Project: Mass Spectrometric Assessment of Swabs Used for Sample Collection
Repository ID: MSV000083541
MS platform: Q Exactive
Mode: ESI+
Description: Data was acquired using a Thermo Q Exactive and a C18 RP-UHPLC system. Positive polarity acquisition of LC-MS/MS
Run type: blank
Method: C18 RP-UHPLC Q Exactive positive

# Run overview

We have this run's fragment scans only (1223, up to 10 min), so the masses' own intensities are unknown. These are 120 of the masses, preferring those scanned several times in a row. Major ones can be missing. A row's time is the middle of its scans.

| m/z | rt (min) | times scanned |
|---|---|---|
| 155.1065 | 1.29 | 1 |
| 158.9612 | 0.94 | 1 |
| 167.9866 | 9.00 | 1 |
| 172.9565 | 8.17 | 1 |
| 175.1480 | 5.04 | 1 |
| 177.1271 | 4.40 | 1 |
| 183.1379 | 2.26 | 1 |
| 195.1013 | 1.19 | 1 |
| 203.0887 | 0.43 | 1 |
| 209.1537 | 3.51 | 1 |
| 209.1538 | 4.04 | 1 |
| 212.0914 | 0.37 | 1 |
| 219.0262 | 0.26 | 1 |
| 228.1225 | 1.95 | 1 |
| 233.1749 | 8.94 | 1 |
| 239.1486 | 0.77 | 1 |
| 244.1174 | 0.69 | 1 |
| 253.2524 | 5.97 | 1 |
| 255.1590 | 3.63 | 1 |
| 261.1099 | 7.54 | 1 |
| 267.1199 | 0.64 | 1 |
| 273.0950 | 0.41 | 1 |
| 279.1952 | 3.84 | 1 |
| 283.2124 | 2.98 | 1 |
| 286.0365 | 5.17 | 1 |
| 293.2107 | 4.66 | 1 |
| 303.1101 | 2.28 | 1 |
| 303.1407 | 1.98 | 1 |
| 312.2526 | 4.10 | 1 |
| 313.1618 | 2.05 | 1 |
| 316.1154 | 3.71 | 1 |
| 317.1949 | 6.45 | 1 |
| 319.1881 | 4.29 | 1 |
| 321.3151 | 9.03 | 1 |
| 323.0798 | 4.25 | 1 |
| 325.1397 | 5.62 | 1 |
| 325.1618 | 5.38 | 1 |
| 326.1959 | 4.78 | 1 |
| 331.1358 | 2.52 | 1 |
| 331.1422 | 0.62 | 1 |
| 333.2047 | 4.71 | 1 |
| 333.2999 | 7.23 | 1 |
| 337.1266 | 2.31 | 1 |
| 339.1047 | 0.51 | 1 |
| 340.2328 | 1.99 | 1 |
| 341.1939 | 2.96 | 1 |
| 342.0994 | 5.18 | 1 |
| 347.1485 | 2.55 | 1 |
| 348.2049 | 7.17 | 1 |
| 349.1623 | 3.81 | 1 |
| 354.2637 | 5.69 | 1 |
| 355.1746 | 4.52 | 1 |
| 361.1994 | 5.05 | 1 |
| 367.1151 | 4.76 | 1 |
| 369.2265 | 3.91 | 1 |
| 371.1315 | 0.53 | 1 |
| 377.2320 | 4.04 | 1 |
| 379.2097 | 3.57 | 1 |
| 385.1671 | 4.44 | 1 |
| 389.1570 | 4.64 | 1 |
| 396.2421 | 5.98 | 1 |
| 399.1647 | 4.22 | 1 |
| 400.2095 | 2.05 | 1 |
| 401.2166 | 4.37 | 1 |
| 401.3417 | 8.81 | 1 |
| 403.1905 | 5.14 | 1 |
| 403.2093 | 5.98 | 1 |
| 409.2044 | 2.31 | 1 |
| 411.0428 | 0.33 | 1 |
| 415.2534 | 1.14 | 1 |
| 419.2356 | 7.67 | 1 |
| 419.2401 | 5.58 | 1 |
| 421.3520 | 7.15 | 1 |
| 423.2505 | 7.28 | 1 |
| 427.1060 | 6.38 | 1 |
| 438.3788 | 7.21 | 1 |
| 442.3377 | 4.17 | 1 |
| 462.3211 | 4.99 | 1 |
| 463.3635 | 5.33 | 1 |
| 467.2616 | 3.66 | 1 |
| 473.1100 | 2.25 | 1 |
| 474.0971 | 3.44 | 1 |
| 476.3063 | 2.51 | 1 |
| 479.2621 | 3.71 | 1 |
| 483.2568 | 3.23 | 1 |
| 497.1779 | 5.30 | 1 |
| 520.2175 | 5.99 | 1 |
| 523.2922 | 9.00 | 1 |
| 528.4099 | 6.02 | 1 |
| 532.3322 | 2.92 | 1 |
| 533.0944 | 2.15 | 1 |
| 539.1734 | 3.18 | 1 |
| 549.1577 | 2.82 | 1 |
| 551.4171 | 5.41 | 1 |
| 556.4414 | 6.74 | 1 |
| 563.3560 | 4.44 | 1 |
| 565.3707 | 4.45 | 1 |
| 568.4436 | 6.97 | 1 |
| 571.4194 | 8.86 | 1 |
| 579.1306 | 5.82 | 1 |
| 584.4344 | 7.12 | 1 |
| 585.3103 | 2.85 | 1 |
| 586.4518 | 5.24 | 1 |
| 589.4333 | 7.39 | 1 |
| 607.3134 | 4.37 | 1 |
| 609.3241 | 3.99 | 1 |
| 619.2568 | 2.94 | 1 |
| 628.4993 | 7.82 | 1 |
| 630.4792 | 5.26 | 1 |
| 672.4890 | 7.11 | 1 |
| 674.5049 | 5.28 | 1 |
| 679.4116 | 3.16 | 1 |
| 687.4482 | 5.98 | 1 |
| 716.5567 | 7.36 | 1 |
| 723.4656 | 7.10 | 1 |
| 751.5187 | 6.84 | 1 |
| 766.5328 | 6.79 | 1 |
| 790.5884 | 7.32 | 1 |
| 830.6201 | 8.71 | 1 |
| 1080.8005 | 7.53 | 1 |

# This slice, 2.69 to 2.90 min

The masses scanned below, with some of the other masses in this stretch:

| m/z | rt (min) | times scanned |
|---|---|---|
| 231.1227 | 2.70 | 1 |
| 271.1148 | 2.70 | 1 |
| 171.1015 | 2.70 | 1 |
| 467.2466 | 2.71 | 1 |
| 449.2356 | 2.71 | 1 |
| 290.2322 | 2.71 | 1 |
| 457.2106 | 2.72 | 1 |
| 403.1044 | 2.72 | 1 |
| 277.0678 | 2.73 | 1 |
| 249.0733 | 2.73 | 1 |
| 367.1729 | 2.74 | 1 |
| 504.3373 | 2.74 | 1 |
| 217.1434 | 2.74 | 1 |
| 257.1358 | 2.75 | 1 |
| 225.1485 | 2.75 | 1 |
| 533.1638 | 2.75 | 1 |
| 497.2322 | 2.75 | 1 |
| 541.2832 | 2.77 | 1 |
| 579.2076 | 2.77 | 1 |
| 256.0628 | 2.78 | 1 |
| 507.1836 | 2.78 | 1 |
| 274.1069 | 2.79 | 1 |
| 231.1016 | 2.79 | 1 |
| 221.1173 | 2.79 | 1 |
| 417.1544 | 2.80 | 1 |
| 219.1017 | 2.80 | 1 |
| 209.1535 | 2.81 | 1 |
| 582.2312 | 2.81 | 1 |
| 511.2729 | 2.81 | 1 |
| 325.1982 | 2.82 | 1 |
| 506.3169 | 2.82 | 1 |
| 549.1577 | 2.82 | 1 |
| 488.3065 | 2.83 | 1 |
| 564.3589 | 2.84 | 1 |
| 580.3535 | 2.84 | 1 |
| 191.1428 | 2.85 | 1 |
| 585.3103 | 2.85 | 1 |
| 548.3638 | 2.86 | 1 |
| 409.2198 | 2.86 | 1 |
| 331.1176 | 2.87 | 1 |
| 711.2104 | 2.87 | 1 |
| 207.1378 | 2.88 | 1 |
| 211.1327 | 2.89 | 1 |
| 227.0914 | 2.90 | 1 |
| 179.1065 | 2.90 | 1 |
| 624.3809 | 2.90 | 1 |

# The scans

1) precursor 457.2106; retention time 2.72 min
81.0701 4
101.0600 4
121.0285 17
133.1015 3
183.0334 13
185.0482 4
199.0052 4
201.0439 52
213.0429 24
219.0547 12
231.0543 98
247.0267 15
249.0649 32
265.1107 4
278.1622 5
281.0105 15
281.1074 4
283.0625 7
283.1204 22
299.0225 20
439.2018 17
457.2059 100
Tentative formulas, best first: C20H33N4O6S+, score 0.29. Neutral losses: H2O to 439.2018.

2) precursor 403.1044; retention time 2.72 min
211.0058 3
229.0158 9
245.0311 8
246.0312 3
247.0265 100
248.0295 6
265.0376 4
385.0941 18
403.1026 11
Probably not a sample metabolite as such: iron adduct ion, FeC16H27O8+.

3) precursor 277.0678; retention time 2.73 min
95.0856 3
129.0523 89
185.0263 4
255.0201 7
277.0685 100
Likely formula C12H14O6 ([M+Na]+, ion C12H14NaO6+). Likely class: Benzene and substituted derivatives. A better scan would help confirm this.
Peak assignments: 277.0685 = C12H14NaO6+ (precursor); 129.0523 = C4H10NaO3+ (C8H4O3 lost)

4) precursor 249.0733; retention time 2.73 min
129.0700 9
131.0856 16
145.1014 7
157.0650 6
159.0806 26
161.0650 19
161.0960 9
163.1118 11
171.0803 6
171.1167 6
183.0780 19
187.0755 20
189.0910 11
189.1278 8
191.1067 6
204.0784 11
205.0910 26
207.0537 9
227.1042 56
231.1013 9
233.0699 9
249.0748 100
No annotation.

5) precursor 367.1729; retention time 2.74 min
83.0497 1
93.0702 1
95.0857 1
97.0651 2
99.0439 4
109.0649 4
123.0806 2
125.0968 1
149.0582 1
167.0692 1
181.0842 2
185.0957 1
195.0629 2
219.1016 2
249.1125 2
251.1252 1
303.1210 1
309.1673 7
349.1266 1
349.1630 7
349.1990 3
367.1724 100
Neutral losses: H2O to 349.1630. Fragments with one fitting formula: 125.0968 C8H13O+, 123.0806 C8H11O+, 109.0649 C7H9O+, 99.0439 C5H7O2+, 97.0651 C6H9O+, 95.0857 C7H11+, 93.0702 C7H9+, 83.0497 C5H7O+.

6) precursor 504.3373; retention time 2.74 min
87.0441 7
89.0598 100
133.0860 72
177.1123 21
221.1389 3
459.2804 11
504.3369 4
[M+NH4]+ of C22H46O11; best candidate, uncertain: CCOCCOCCOCCOCCOCCOCCOCCOCCOCCOCCO. Likely class: Organooxygen compounds.
Possible structures for C22H46O11 [M+NH4]+ (probability): CCOCCOCCOCCOCCOCCOCCOCCOCCOCCOCCO (64%); OCCOCCOCCOCCOCCCCOCCOCCOCCOCCOCCO (3%); something else (33%)
Peak assignments: 504.3369 = C22H50NO11+ (precursor); 459.2804 = C20H43O11+ (C2H7N lost); 177.1123 = C8H17O4+; 133.0860 = C6H13O3+; 89.0598 = C4H9O2+; 87.0441 = C4H7O2+

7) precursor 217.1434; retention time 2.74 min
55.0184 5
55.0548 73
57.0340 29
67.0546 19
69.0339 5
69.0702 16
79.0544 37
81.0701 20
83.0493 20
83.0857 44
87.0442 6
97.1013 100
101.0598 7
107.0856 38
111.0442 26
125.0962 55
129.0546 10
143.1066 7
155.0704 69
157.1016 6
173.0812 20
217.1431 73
A weak lead: MG 8:0;O, C11H22O5, [M+H-H2O]+.
Peak assignments: 217.1431 = C11H21O4+ (precursor); 173.0812 = C8H13O4+ (C3H8 lost); 155.0704 = C8H11O3+; 143.1066 = C8H15O2+ (C3H6O2 lost); 129.0546 = C6H9O3+ (C5H12O lost); 125.0962 = C8H13O+ (C3H8O3 lost); 111.0442 = C6H7O2+; 107.0856 = C8H11+; 101.0598 = C5H9O2+ (C6H12O2 lost); 97.1013 = C7H13+ (C4H8O4 lost); 87.0442 = C4H7O2+ (C7H14O2 lost); 83.0857 = C6H11+ (C5H10O4 lost); 83.0493 = C5H7O+ (C6H14O3 lost); 81.0701 = C6H9+ (C5H12O4 lost); 79.0544 = C6H7+; 69.0702 = C5H9+ (C6H12O4 lost); 69.0339 = C4H5O+ (C7H16O3 lost); 67.0546 = C5H7+ (C6H14O4 lost); 57.0340 = C3H5O+ (C8H16O3 lost); 55.0548 = C4H7+ (C7H14O4 lost); 55.0184 = C3H3O+ (C8H18O3 lost)

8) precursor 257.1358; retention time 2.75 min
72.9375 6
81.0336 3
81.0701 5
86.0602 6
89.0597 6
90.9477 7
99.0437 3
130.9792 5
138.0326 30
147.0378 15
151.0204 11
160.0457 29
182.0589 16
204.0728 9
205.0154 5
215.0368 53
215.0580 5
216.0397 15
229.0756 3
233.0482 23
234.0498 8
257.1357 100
The ion is C11H22NaO5+. This ion alone may not settle the call. Some main peaks are unassigned, so the spectrum may be mixed.

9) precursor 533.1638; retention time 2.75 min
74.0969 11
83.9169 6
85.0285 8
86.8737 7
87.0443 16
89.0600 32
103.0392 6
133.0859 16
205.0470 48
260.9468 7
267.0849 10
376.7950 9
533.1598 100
Fragments with one fitting formula: 133.0859 C6H13O3+, 103.0392 C4H7O3+, 89.0600 C4H9O2+, 87.0443 C4H7O2+, 85.0285 C4H5O2+, 74.0969 C4H12N+. Commonly read as 133.0859 (polyethylene glycol unit), 89.0600 (polyethylene glycol unit), though other structures fit.

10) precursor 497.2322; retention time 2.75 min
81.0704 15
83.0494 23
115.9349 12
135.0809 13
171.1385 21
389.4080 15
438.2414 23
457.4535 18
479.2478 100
Best ion formula, uncertain: C26H35F2O7+. A better scan would help confirm this.

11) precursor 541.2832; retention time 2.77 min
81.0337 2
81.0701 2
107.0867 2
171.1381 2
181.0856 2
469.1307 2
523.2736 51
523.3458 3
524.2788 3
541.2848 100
Best ion formula, uncertain: C22H46NaO13+. A better scan would help confirm this.
Possible structures for C22H46O13 [M+Na]+ (probability): OCCOCCOCCOCCOCCOCCOCCOCCOCCOCCOCC(O)O (in silico) (6%); OCCOCCOCCOCCOCCOCCOCCOCCOCCOCCOCCOO (in silico) (5%); something else (89%)
Peak assignments: 541.2848 = C22H46NaO13+ (precursor); 523.2736 = C22H44NaO12+ (H2O lost); 171.1381 = C10H19O2+; 81.0701 = C6H9+

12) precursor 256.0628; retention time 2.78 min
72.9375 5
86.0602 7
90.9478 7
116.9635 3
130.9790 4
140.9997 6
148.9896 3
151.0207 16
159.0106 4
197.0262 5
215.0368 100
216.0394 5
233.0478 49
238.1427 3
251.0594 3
Probably not a sample metabolite as such: iron adduct ion, FeC10H18NO3+.

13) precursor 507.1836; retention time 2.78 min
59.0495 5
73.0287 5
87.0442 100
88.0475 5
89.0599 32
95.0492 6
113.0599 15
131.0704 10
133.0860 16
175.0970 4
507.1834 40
Tentative formulas, best first: C25H31O11+, score 0.22. Fragments with one fitting formula: 133.0860 C6H13O3+, 131.0704 C6H11O3+, 113.0599 C6H9O2+, 95.0492 C6H7O+, 89.0599 C4H9O2+, 87.0442 C4H7O2+, 73.0287 C3H5O2+. Commonly read as 133.0860 (polyethylene glycol unit), 89.0599 (polyethylene glycol unit), though other structures fit.

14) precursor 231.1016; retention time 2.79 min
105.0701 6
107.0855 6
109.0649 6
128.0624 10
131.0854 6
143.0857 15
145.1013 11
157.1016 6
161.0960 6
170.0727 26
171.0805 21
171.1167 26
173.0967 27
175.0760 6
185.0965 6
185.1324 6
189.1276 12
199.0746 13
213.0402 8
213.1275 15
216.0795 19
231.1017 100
Likely formula C14H14O3 ([M+H]+, ion C14H15O3+).
Possible structures for C14H14O3 [M+H]+ (probability): Aucuparin, COc1cc(-c2ccccc2)cc(OC)c1O (40%); something else (60%)
Peak assignments: 231.1017 = C14H15O3+ (precursor); 199.0746 = C13H11O2+ (CH4O lost); 185.0965 = C13H13O+ (CH2O2 lost); 175.0760 = C11H11O2+ (C3H4O lost); 173.0967 = C12H13O+ (C2H2O2 lost); 171.0805 = C12H11O+ (C2H4O2 lost); 170.0727 = C12H10O+•; 161.0960 = C11H13O+ (C3H2O2 lost); 157.1016 = C12H13+ (C2H2O3 lost); 145.1013 = C11H13+ (C3H2O3 lost); 143.0857 = C11H11+ (C3H4O3 lost); 131.0854 = C10H11+ (C4H4O3 lost); 128.0624 = C10H8+•; 109.0649 = C7H9O+ (C7H6O2 lost); 107.0855 = C8H11+ (C6H4O3 lost); 105.0701 = C8H9+ (C6H6O3 lost)

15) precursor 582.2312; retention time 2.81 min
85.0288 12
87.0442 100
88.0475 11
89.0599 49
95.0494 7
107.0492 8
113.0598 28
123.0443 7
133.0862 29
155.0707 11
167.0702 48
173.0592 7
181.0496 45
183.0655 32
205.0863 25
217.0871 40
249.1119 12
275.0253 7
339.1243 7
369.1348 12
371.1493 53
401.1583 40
Tentative formulas, best first: C24H41NO13P+, score 0.14. Fragments with one fitting formula: 155.0707 C8H11O3+, 133.0862 C6H13O3+, 123.0443 C7H7O2+, 113.0598 C6H9O2+, 107.0492 C7H7O+, 95.0494 C6H7O+, 89.0599 C4H9O2+, 87.0442 C4H7O2+, 85.0288 C4H5O2+. Commonly read as 133.0862 (polyethylene glycol unit), 89.0599 (polyethylene glycol unit), though other structures fit.

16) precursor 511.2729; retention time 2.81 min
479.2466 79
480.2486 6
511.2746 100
Likely formula C21H44O12 ([M+Na]+, ion C21H44NaO12+). This ion alone may not settle the call.
Peak assignments: 511.2746 = C21H44NaO12+ (precursor); 479.2466 = C20H40NaO11+ (CH4O lost)

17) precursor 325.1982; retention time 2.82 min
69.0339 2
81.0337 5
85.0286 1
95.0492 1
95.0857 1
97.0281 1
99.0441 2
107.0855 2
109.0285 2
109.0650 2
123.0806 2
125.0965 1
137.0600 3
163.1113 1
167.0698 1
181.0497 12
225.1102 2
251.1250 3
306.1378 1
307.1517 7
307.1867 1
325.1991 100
Fragments with one fitting formula: 125.0965 C8H13O+, 123.0806 C8H11O+, 109.0650 C7H9O+, 109.0285 C6H5O2+, 107.0855 C8H11+, 99.0441 C5H7O2+, 97.0281 C5H5O2+, 95.0857 C7H11+, 95.0492 C6H7O+, 85.0286 C4H5O2+, 81.0337 C5H5O+, 69.0339 C4H5O+.

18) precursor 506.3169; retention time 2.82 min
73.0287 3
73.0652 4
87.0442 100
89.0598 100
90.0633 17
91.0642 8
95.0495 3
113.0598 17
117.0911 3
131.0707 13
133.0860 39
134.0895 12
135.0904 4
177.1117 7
Elutes with scan 16, and together they fit one molecule, C21H44O12, as [M+Na]+ there and [M+NH4]+ here. The ion is then C21H48NO12+.
Possible structures for C21H44O12 [M+NH4]+ (probability): OCCOCCOCCOCCOCCOCOCCOCCOCCOCCOCCO (in silico) (9%); OCCOCCOCC(COCCOCCO)(COCCOCCO)COCCOCCO (8%); OCCOCCOCCOCCOCCOCC(O)COCCOCCOCCOCCO (in silico) (4%); something else (79%)
Peak assignments: 177.1117 = C8H17O4+; 133.0860 = C6H13O3+; 131.0707 = C6H11O3+; 113.0598 = C6H9O2+; 89.0598 = C4H9O2+; 87.0442 = C4H7O2+

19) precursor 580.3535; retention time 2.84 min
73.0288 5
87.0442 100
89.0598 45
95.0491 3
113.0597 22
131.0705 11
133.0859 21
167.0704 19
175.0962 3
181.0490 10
Best ion formula, uncertain: C24H54NO14+. Likely class: Organooxygen compounds.
Possible structures for C24H50O14 [M+NH4]+ (probability): OCCOCCOCCOCCOCCOCCOCCOCCOCCOCCOCCOCCOO (20%); OCCOCCOCCOCCOCCOCCOOCCOCCOCCOCCOCCOCCO (4%); something else (76%)
Peak assignments: 181.0490 = C9H9O4+; 167.0704 = C9H11O3+; 133.0859 = C6H13O3+; 131.0705 = C6H11O3+; 113.0597 = C6H9O2+; 89.0598 = C4H9O2+; 87.0442 = C4H7O2+; 73.0288 = C3H5O2+

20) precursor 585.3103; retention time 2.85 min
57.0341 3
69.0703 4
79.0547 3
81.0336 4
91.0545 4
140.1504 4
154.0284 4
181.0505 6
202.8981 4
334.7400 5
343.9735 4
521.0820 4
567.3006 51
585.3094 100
Neutral losses: H2O to 567.3006. Fragments with one fitting formula: 91.0545 C7H7+, 81.0336 C5H5O+, 79.0547 C6H7+, 69.0703 C5H9+, 57.0341 C3H5O+.

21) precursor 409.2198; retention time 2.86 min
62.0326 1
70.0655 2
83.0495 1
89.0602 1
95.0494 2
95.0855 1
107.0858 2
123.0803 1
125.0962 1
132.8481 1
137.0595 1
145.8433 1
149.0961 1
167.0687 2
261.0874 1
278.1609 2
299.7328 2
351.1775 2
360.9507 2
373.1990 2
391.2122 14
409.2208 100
Neutral losses: 2 H2O to 373.1990. Fragments with one fitting formula: 149.0961 C10H13O+, 125.0962 C8H13O+, 123.0803 C8H11O+, 107.0858 C8H11+, 95.0855 C7H11+, 95.0494 C6H7O+, 89.0602 C4H9O2+, 83.0495 C5H7O+, 70.0655 C4H8N+.

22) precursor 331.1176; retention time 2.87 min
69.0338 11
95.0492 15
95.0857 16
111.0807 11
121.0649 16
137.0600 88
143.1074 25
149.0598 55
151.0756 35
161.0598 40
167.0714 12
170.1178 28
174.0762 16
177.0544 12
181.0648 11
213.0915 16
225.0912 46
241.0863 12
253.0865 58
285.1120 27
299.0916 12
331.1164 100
Likely formula C18H18O6 ([M+H]+, ion C18H19O6+).
Possible structures for C18H18O6 [M+H]+ (probability): Ficusal, COc1cc(C2Oc3c(OC)cc(C=O)cc3C2CO)ccc1O (34%); COc1cc(O)cc(C2Oc3c(OC)cc(C=O)cc3C2CO)c1 (10%); something else (56%)
Peak assignments: 331.1164 = C18H19O6+ (precursor); 299.0916 = C17H15O5+ (CH4O lost); 285.1120 = C17H17O4+ (CH2O2 lost); 253.0865 = C16H13O3+ (C2H6O3 lost); 241.0863 = C15H13O3+ (C3H6O3 lost); 225.0912 = C15H13O2+ (C3H6O4 lost); 213.0915 = C14H13O2+ (C4H6O4 lost); 181.0648 = C13H9O+ (C5H10O5 lost); 177.0544 = C10H9O3+ (C8H10O3 lost); 161.0598 = C10H9O2+ (C8H10O4 lost); 151.0756 = C9H11O2+ (C9H8O4 lost); 149.0598 = C9H9O2+ (C9H10O4 lost); 137.0600 = C8H9O2+ (C10H10O4 lost); 121.0649 = C8H9O+; 111.0807 = C7H11O+; 95.0857 = C7H11+; 95.0492 = C6H7O+; 69.0338 = C4H5O+

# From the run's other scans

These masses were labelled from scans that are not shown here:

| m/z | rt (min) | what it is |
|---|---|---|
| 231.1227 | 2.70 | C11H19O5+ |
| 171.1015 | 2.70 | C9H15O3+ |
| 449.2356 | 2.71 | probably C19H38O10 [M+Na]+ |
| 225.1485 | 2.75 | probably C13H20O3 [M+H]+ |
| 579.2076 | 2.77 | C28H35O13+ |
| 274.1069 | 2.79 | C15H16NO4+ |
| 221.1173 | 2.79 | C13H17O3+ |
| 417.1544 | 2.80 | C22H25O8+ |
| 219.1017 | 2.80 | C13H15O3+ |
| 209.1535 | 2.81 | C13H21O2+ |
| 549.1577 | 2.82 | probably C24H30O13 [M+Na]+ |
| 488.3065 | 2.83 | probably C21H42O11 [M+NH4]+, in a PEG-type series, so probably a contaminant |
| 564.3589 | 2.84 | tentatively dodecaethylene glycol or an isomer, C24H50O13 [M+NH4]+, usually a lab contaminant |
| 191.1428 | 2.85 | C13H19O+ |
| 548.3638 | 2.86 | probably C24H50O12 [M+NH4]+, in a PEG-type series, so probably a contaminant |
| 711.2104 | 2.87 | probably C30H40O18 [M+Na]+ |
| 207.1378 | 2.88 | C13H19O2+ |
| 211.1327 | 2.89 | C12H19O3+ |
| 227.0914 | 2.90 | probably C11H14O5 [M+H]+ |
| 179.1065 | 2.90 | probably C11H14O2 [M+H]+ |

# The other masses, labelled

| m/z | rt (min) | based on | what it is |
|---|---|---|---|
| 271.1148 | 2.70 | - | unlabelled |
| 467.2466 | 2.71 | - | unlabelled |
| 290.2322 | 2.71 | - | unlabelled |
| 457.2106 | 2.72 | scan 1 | unlabelled |
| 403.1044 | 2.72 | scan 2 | probably an iron adduct ion |
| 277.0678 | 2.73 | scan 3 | probably C12H14O6 [M+Na]+ |
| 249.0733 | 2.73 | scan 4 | unlabelled |
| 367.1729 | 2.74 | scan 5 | unlabelled |
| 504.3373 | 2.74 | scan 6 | tentatively CCOCCOCCOCCOCCOCCOCCOCCOCCOCCOCCO, C22H46O11 [M+NH4]+, usually a lab contaminant |
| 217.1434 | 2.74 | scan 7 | tentatively MG 8:0;O, C11H22O5 [M+H-H2O]+ |
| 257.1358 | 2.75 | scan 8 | probably C11H22NaO5+ (the spectrum may be mixed) |
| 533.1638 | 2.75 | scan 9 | unlabelled |
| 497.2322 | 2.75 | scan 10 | tentatively C26H35F2O7+ |
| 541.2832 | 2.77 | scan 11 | tentatively C22H46NaO13+ |
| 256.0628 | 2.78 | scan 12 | probably an iron adduct ion |
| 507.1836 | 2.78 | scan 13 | unlabelled |
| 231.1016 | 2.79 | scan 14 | probably C14H14O3 [M+H]+ |
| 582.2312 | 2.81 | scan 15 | unlabelled |
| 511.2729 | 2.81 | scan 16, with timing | probably [M+Na]+ of the molecule that gives 506.3169 (C21H44O12) |
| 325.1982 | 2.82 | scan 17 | unlabelled |
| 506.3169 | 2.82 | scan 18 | probably C21H44O12 [M+NH4]+ |
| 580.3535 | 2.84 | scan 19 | tentatively C24H54NO14+ |
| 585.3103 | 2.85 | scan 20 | unlabelled |
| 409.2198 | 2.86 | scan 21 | unlabelled |
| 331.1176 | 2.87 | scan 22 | probably C18H18O6 [M+H]+ |
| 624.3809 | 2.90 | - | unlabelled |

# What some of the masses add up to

- At 2.82 min, 2 masses probably come from one molecule, C21H44O12: 506.3169 [M+NH4]+ and 511.2729 [M+Na]+.